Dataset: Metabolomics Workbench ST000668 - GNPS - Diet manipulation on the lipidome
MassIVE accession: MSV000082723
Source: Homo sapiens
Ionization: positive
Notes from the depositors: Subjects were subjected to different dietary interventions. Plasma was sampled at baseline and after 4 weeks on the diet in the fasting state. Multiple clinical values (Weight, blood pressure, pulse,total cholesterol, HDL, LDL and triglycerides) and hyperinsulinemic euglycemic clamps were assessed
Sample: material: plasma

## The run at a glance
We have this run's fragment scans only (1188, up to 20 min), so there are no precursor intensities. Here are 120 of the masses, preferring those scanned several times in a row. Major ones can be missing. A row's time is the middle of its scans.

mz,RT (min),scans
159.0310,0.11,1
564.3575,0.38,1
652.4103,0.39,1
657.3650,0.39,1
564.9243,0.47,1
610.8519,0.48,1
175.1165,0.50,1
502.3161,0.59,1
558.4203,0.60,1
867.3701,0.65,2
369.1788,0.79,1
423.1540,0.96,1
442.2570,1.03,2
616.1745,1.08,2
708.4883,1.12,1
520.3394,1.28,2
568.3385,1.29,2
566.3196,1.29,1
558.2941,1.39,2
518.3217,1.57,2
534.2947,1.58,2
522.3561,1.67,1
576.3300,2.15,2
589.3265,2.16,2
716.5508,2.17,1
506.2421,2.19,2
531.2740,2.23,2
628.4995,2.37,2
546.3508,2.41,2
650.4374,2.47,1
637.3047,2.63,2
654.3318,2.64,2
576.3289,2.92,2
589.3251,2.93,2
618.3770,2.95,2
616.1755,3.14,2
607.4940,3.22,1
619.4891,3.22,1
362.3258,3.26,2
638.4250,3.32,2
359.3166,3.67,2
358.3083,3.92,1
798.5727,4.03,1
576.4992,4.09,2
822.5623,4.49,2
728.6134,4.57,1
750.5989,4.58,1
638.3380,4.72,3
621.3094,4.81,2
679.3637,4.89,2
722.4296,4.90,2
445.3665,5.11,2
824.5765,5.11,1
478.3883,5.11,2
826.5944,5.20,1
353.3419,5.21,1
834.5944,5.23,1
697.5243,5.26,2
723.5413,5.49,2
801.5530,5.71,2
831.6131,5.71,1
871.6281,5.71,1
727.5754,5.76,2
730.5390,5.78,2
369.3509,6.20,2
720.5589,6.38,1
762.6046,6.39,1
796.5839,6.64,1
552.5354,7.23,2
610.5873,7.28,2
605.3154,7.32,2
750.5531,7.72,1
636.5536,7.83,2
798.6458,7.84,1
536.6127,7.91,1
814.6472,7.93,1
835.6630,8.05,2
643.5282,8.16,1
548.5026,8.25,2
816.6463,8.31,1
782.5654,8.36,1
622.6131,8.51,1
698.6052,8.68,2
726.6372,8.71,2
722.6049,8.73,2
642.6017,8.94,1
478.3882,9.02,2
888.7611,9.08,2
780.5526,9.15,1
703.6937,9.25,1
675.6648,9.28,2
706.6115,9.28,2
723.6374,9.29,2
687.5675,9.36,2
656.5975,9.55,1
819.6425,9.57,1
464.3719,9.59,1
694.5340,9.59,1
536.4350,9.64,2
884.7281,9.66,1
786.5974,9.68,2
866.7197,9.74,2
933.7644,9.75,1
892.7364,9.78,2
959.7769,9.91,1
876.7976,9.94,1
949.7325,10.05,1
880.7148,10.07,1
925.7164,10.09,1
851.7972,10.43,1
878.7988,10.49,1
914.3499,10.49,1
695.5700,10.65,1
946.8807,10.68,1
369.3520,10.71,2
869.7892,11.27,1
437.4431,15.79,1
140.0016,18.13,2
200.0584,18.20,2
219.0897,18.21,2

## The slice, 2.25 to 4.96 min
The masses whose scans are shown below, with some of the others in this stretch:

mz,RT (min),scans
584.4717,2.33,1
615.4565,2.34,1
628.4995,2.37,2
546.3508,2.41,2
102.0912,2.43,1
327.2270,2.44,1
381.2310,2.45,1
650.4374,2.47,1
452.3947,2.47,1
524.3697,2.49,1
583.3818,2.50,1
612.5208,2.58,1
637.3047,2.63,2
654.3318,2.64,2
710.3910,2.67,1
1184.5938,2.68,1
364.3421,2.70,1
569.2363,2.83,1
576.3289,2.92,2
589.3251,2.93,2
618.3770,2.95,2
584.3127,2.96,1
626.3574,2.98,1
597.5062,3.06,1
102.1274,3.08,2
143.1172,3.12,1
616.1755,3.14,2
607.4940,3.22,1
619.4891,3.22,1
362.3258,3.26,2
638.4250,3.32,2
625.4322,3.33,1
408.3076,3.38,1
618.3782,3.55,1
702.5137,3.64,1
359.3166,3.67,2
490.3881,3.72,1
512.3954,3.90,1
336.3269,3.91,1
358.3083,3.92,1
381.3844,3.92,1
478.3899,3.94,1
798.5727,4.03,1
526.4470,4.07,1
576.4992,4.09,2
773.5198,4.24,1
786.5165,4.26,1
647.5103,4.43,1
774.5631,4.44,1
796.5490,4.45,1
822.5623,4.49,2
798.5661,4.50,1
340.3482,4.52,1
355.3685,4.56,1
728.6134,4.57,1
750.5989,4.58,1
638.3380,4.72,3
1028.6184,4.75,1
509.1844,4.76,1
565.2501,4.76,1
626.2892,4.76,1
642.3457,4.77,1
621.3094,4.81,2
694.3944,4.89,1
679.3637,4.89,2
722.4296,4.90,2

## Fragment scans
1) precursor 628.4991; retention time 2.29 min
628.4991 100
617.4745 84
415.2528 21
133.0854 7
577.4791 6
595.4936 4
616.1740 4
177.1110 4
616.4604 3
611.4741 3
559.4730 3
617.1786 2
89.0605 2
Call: C32H70NO10+; most likely C32H66O10 as [M+NH4]+. No structure assigned.

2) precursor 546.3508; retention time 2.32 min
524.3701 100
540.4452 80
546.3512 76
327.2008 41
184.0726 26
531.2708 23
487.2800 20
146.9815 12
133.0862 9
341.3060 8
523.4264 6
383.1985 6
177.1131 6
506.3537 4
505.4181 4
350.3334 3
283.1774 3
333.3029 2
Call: C26H54NNaO7P+; most likely C26H54NO7P as [M+Na]+. No structure assigned. Much of the strong signal is not assigned to this ion.

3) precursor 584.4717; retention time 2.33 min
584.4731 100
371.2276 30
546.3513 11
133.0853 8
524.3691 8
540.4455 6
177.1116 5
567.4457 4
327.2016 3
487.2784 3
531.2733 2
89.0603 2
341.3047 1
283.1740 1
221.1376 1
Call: [M+NH4]+ of C30H62O9; a weak lead is CCCCCCCCCCCCCCOCCOCCOCCOCCOCCOCCOCCOCCO or something close to it. (p = 0.51). Likely class: Organooxygen compounds.
Possible structures for C30H62O9 [M+NH4]+ (probability):
  CCCCCCCCCCCCCCOCCOCCOCCOCCOCCOCCOCCOCCO: 42%
  CCCCCCCCCCCCC(C)OCCOCCOCCOCCOCCOCCOCCOCCO (in silico): 5%
  something else: 53%
Peak formulas, by exact mass:
  89.0603 C4H9O2+
  133.0853 C6H13O3+
  177.1116 C8H17O4+
  283.1740 C12H27O7+
  327.2016 C14H31O8+
  371.2276 C16H35O9+
  567.4457 C30H63O9+ (loss of NH3)
  584.4731 C30H66NO9+ (precursor)

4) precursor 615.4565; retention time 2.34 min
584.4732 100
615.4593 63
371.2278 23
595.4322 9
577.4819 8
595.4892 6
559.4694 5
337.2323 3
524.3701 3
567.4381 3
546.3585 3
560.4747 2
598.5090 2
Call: Ion formula probably C36H64NaO6+. Another ion of the same compound would help confirm this. Much of the strong signal is not assigned to this ion.

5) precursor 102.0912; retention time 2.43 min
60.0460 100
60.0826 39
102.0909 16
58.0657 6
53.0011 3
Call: Ion formula probably C5H12NO+. Much of the strong signal is not assigned to this ion.

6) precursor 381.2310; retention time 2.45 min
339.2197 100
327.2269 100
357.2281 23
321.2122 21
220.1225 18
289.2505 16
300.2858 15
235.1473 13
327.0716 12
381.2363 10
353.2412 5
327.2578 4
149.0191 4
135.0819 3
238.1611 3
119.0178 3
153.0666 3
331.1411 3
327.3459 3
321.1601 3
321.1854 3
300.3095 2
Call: Neutral losses: C2H2O to 339.2197, C2H4O2 to 321.2122.

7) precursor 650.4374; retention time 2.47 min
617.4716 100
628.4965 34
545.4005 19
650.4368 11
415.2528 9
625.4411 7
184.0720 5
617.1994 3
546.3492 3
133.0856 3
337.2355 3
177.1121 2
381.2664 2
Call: Ion formula probably C33H65NO9P+. A better scan would help confirm this. Much of the strong signal is not assigned to this ion.

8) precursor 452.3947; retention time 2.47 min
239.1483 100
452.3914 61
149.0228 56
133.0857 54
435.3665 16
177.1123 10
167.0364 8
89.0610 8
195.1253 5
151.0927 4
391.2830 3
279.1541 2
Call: [M+NH4]+ of C24H50O6; a weak lead is CCCCCCCCCCCCCCOCCOCCOCCOCCOCCO or something close to it. (p = 0.50). Likely class: Organooxygen compounds.
Possible structures for C24H50O6 [M+NH4]+ (probability):
  CCCCCCCCCCCCCCOCCOCCOCCOCCOCCO: 43%
  CCCCCCCCCCCCC(C)OCCOCCOCCOCCOCCO (in silico): 5%
  something else: 52%
Peak formulas, by exact mass:
  239.1483 C10H23O6+
  435.3665 C24H51O6+ (loss of NH3)
  452.3914 C24H54NO6+ (precursor)

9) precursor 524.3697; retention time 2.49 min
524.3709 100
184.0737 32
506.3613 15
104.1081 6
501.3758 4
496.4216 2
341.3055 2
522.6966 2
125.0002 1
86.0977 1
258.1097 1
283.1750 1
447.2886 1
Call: Comes out with scan 2, and together they fit one molecule, C26H54NO7P, as [M+Na]+ there and [M+H]+ here. lysophosphatidylcholine; LPC 18:0; C26H54NO7P; [M+H]+.
Peak formulas, by exact mass:
  104.1081 C5H14NO+
  125.0002 C2H6O4P+
  184.0737 C5H15NO4P+
  341.3055 C21H41O3+
  506.3613 C26H53NO6P+ (loss of H2O)
  524.3709 C26H55NO7P+ (precursor)

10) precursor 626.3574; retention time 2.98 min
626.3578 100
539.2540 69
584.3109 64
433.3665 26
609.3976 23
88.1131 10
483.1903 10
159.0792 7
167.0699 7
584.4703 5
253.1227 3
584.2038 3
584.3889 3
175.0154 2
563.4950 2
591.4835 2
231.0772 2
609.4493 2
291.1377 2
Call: Neutral losses: C3H6 to 584.3109. By mass alone: 88.1131 C5H14N+.

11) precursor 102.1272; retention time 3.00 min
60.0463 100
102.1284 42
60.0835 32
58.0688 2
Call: Ion formula probably C6H16N+. Much of the strong signal is not assigned to this ion.

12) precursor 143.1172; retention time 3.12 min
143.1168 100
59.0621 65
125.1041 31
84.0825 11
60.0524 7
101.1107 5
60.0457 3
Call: Ion formula probably C7H15N2O+. This spectrum alone may not be enough to confirm it.

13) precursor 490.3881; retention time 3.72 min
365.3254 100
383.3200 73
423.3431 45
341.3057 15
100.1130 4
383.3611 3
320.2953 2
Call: Ion formula probably C30H52NO4+. (p = 0.70).
Peak formulas, by exact mass:
  341.3057 C21H41O3+
  383.3200 C26H41NO+•
  423.3431 C26H47O4+ (loss of C4H5N)

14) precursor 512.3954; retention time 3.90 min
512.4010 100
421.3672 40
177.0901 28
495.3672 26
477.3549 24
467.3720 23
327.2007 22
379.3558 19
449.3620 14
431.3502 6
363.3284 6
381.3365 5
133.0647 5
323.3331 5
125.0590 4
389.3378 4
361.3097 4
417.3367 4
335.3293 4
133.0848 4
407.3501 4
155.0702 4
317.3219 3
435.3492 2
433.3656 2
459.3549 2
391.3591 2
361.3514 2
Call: Neutral losses: NH3 to 495.3672, CH3NO to 467.3720. Ranked ion formulas (unconfirmed): C29H54NO6+, score 0.78. If right, neutral C29H50O6, [M+NH4]+. If C29H54NO6+: assigned product ions: 495.3672 C29H51O6+, 477.3549 C29H49O5+, 467.3720 C28H51O5+, 449.3620 C28H49O4+, 435.3492 C27H47O4+, 433.3656 C28H49O3+, 431.3502 C28H47O3+, 421.3672 C27H49O3+, 417.3367 C27H45O3+, 407.3501 C26H47O3+, 391.3591 C26H47O2+, 381.3365 C24H45O3+, 379.3558 C25H47O2+, 361.3097 C24H41O2+, 335.3293 C23H43O+, 317.3219 C23H41+, 177.0901 C11H13O2+, 155.0702 C8H11O3+, 133.0647 C9H9O+, 125.0590 C7H9O2+.

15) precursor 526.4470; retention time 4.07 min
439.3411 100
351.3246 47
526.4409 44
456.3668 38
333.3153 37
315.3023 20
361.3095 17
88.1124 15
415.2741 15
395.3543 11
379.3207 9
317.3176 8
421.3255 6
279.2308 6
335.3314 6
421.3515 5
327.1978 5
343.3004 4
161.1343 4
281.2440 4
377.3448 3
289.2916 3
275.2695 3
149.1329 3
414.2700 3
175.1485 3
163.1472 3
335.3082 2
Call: Ion formula probably C31H60NO5+. (p = 0.53).
Peak formulas, by exact mass:
  88.1124 C5H14N+
  279.2308 C18H31O2+
  317.3176 C23H41+
  333.3153 C23H41O+
  335.3314 C23H43O+
  351.3246 C23H43O2+
  379.3207 C24H43O3+
  439.3411 C26H47O5+ (loss of C5H13N)
  456.3668 C26H50NO5+ (loss of C5H10)
  526.4409 C31H60NO5+ (precursor)

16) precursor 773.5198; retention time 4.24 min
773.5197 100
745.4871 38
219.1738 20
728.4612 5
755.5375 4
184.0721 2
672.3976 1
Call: Neutral losses: C2H4 to 745.4871, C2H7N to 728.4612.

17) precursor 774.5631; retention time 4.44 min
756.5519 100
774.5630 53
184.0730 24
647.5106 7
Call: A weak lead: PC 34:2;O, C42H80NO9P, [M+H]+. A better scan would help confirm this. (p = 0.70).
Peak formulas, by exact mass:
  184.0730 C5H15NO4P+
  756.5519 C42H79NO8P+ (loss of H2O)
  774.5630 C42H81NO9P+ (precursor)

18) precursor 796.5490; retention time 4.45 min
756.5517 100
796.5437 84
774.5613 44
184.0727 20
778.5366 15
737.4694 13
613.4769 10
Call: Elutes with scan 17, and together they fit one molecule, C42H80NO9P, as [M+H]+ there and [M+Na]+ here. A weak lead: PC 34:2;O, C42H80NO9P, [M+Na]+. Another ion of the same compound would help confirm this. (p = 0.61).
Peak formulas, by exact mass:
  737.4694 C39H71NaO9P+ (loss of C3H9N)
  778.5366 C42H78NNaO8P+ (loss of H2O)
  796.5437 C42H80NNaO9P+ (precursor)

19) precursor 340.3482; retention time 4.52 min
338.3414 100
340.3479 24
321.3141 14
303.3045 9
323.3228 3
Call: Ion formula probably C22H44NO+. What was isolated is the M+2 isotope of that ion. (p = 0.57)

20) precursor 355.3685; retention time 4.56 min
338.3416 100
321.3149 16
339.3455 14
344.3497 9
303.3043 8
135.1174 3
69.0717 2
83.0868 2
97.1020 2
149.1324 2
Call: Ion formula probably C22H47N2O+. (p = 0.81).
Peak formulas, by exact mass:
  338.3416 C22H44NO+ (loss of NH3)

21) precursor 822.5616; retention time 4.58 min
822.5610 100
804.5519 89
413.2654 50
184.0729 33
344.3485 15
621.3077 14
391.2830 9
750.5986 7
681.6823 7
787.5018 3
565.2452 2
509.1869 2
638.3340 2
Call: Probably PC 38:6;O, C46H80NO9P, as [M+H]+. A better scan would help confirm this. (p = 0.74).
Peak formulas, by exact mass:
  184.0729 C5H15NO4P+
  391.2830 C24H39O4+
  804.5519 C46H79NO8P+ (loss of H2O)
  822.5610 C46H81NO9P+ (precursor)

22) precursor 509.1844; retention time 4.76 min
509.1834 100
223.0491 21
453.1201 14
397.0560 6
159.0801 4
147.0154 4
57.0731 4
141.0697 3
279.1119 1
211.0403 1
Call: Reads as metal adduct ion. (p = 0.66)

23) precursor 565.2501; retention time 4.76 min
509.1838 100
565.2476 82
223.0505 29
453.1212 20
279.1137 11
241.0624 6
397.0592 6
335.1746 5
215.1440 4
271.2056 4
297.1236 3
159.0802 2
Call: Ion formula probably C29H43O7P2+. (p = 0.58).
Peak formulas, by exact mass:
  241.0624 C11H14O4P+
  397.0592 C17H19O7P2+
  453.1212 C21H27O7P2+
  509.1838 C25H35O7P2+ (loss of C4H8)
  565.2476 C29H43O7P2+ (precursor)

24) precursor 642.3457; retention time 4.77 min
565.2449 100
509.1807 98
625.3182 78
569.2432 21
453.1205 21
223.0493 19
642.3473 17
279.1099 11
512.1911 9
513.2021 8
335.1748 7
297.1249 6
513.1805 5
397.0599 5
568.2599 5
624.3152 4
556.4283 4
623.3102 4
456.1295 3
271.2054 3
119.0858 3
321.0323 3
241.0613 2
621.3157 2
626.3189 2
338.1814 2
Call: Neutral losses: NH3 to 625.3182.

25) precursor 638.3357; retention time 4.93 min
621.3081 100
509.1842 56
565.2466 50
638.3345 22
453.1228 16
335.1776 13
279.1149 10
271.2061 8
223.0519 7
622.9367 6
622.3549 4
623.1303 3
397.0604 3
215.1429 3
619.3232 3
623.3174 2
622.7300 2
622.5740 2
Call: Ion formula probably C33H54NO7P2+. (p = 0.59).
Possible structures for C33H50O7P2 [M+NH4]+ (probability):
  CC(C)(C)c1ccc(OP2OCC3(CO2)COP(=O)(Oc2ccc(C(C)(C)C)cc2C(C)(C)C)OC3)c(C(C)(C)C)c1: 39%
  something else: 61%
Peak formulas, by exact mass:
  223.0519 C11H12O3P+
  271.2061 C19H27O+
  453.1228 C21H27O7P2+
  509.1842 C25H35O7P2+
  565.2466 C29H43O7P2+ (loss of C4H11N)
  621.3081 C33H51O7P2+ (loss of NH3)
  638.3345 C33H54NO7P2+ (precursor)

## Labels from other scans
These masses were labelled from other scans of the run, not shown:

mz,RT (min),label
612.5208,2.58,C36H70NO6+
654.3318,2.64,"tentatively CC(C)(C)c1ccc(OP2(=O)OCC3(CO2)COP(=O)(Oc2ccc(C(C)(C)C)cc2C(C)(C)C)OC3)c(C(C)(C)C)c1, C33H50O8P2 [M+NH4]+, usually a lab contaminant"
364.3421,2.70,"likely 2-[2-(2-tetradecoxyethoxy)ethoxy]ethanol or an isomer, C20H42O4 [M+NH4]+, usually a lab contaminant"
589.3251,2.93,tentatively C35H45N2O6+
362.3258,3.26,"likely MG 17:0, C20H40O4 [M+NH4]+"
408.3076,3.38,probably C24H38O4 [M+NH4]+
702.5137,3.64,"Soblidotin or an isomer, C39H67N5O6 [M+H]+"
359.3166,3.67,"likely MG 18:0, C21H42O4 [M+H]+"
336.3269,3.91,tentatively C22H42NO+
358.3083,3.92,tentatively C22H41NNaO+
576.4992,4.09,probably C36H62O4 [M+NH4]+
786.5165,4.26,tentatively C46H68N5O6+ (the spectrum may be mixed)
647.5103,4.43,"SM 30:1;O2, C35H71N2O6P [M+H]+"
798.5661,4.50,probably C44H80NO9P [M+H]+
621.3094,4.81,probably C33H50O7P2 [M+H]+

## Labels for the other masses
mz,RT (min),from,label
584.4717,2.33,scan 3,"tentatively CCCCCCCCCCCCCCOCCOCCOCCOCCOCCOCCOCCOCCO or an isomer, C30H62O9 [M+NH4]+, usually a lab contaminant"
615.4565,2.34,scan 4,tentatively C36H64NaO6+ (the spectrum may be mixed)
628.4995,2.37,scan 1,"probably C32H66O10 [M+NH4]+, in a PEG-type series, so probably a contaminant"
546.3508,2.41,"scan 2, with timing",probably [M+Na]+ of the molecule that gives 524.3697 (LPC 18:0)
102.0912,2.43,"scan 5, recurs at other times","tentatively C5H12NO+ (the spectrum may be mixed) (perhaps background, or a peak's tail)"
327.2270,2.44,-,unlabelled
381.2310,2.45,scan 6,unlabelled
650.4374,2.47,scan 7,tentatively C33H65NO9P+ (the spectrum may be mixed)
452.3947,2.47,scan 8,"tentatively CCCCCCCCCCCCCCOCCOCCOCCOCCOCCO or an isomer, C24H50O6 [M+NH4]+, usually a lab contaminant"
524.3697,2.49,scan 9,"LPC 18:0, C26H54NO7P [M+H]+"
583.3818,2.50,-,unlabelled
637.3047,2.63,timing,"probably [M+H]+ of the molecule that gives 654.3318 (C33H50O8P2), usually a lab contaminant"
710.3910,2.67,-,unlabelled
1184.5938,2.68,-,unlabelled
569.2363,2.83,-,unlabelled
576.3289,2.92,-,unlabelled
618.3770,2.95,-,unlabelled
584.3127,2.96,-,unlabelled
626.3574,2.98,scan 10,unlabelled
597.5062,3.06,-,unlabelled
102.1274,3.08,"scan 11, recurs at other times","tentatively C6H16N+ (the spectrum may be mixed) (perhaps background, or a peak's tail)"
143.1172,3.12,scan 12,tentatively C7H15N2O+
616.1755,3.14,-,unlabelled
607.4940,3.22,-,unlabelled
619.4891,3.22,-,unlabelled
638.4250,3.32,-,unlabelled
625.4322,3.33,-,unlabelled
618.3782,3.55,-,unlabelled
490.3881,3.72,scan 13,tentatively C30H52NO4+
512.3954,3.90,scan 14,unlabelled
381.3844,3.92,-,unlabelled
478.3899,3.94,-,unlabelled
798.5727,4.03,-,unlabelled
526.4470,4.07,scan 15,tentatively C31H60NO5+
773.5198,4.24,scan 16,unlabelled
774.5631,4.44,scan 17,"tentatively PC 34:2;O, C42H80NO9P [M+H]+"
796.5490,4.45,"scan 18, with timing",probably [M+Na]+ of the molecule that gives 774.5631 (tentatively PC 34:2;O)
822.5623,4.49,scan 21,"likely PC 38:6;O, C46H80NO9P [M+H]+"
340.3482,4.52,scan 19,perhaps an isotope peak of C22H44NO+
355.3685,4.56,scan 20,tentatively C22H47N2O+
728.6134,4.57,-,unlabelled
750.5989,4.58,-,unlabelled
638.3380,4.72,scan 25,tentatively C33H54NO7P2+
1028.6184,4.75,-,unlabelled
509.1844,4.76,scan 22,probably a metal adduct ion
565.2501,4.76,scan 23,tentatively C29H43O7P2+
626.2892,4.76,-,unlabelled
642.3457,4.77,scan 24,unlabelled
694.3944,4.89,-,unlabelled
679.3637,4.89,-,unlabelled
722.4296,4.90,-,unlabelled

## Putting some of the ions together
- At 2.49 min, 2 masses probably come from one molecule, LPC 18:0 (C26H54NO7P): 524.3697 [M+H]+ and 546.3508 [M+Na]+.
- At 2.64 min, 2 masses probably come from one molecule, tentatively CC(C)(C)c1ccc(OP2(=O)OCC3(CO2)COP(=O)(Oc2ccc(C(C)(C)C)cc2C(C)(C)C)OC3)c(C(C)(C)C)c1 (C33H50O8P2), usually a lab contaminant: 654.3318 [M+NH4]+ and 637.3047 [M+H]+.
- At 4.44 min, 2 masses probably come from one molecule, tentatively PC 34:2;O (C42H80NO9P): 774.5631 [M+H]+ and 796.5490 [M+Na]+.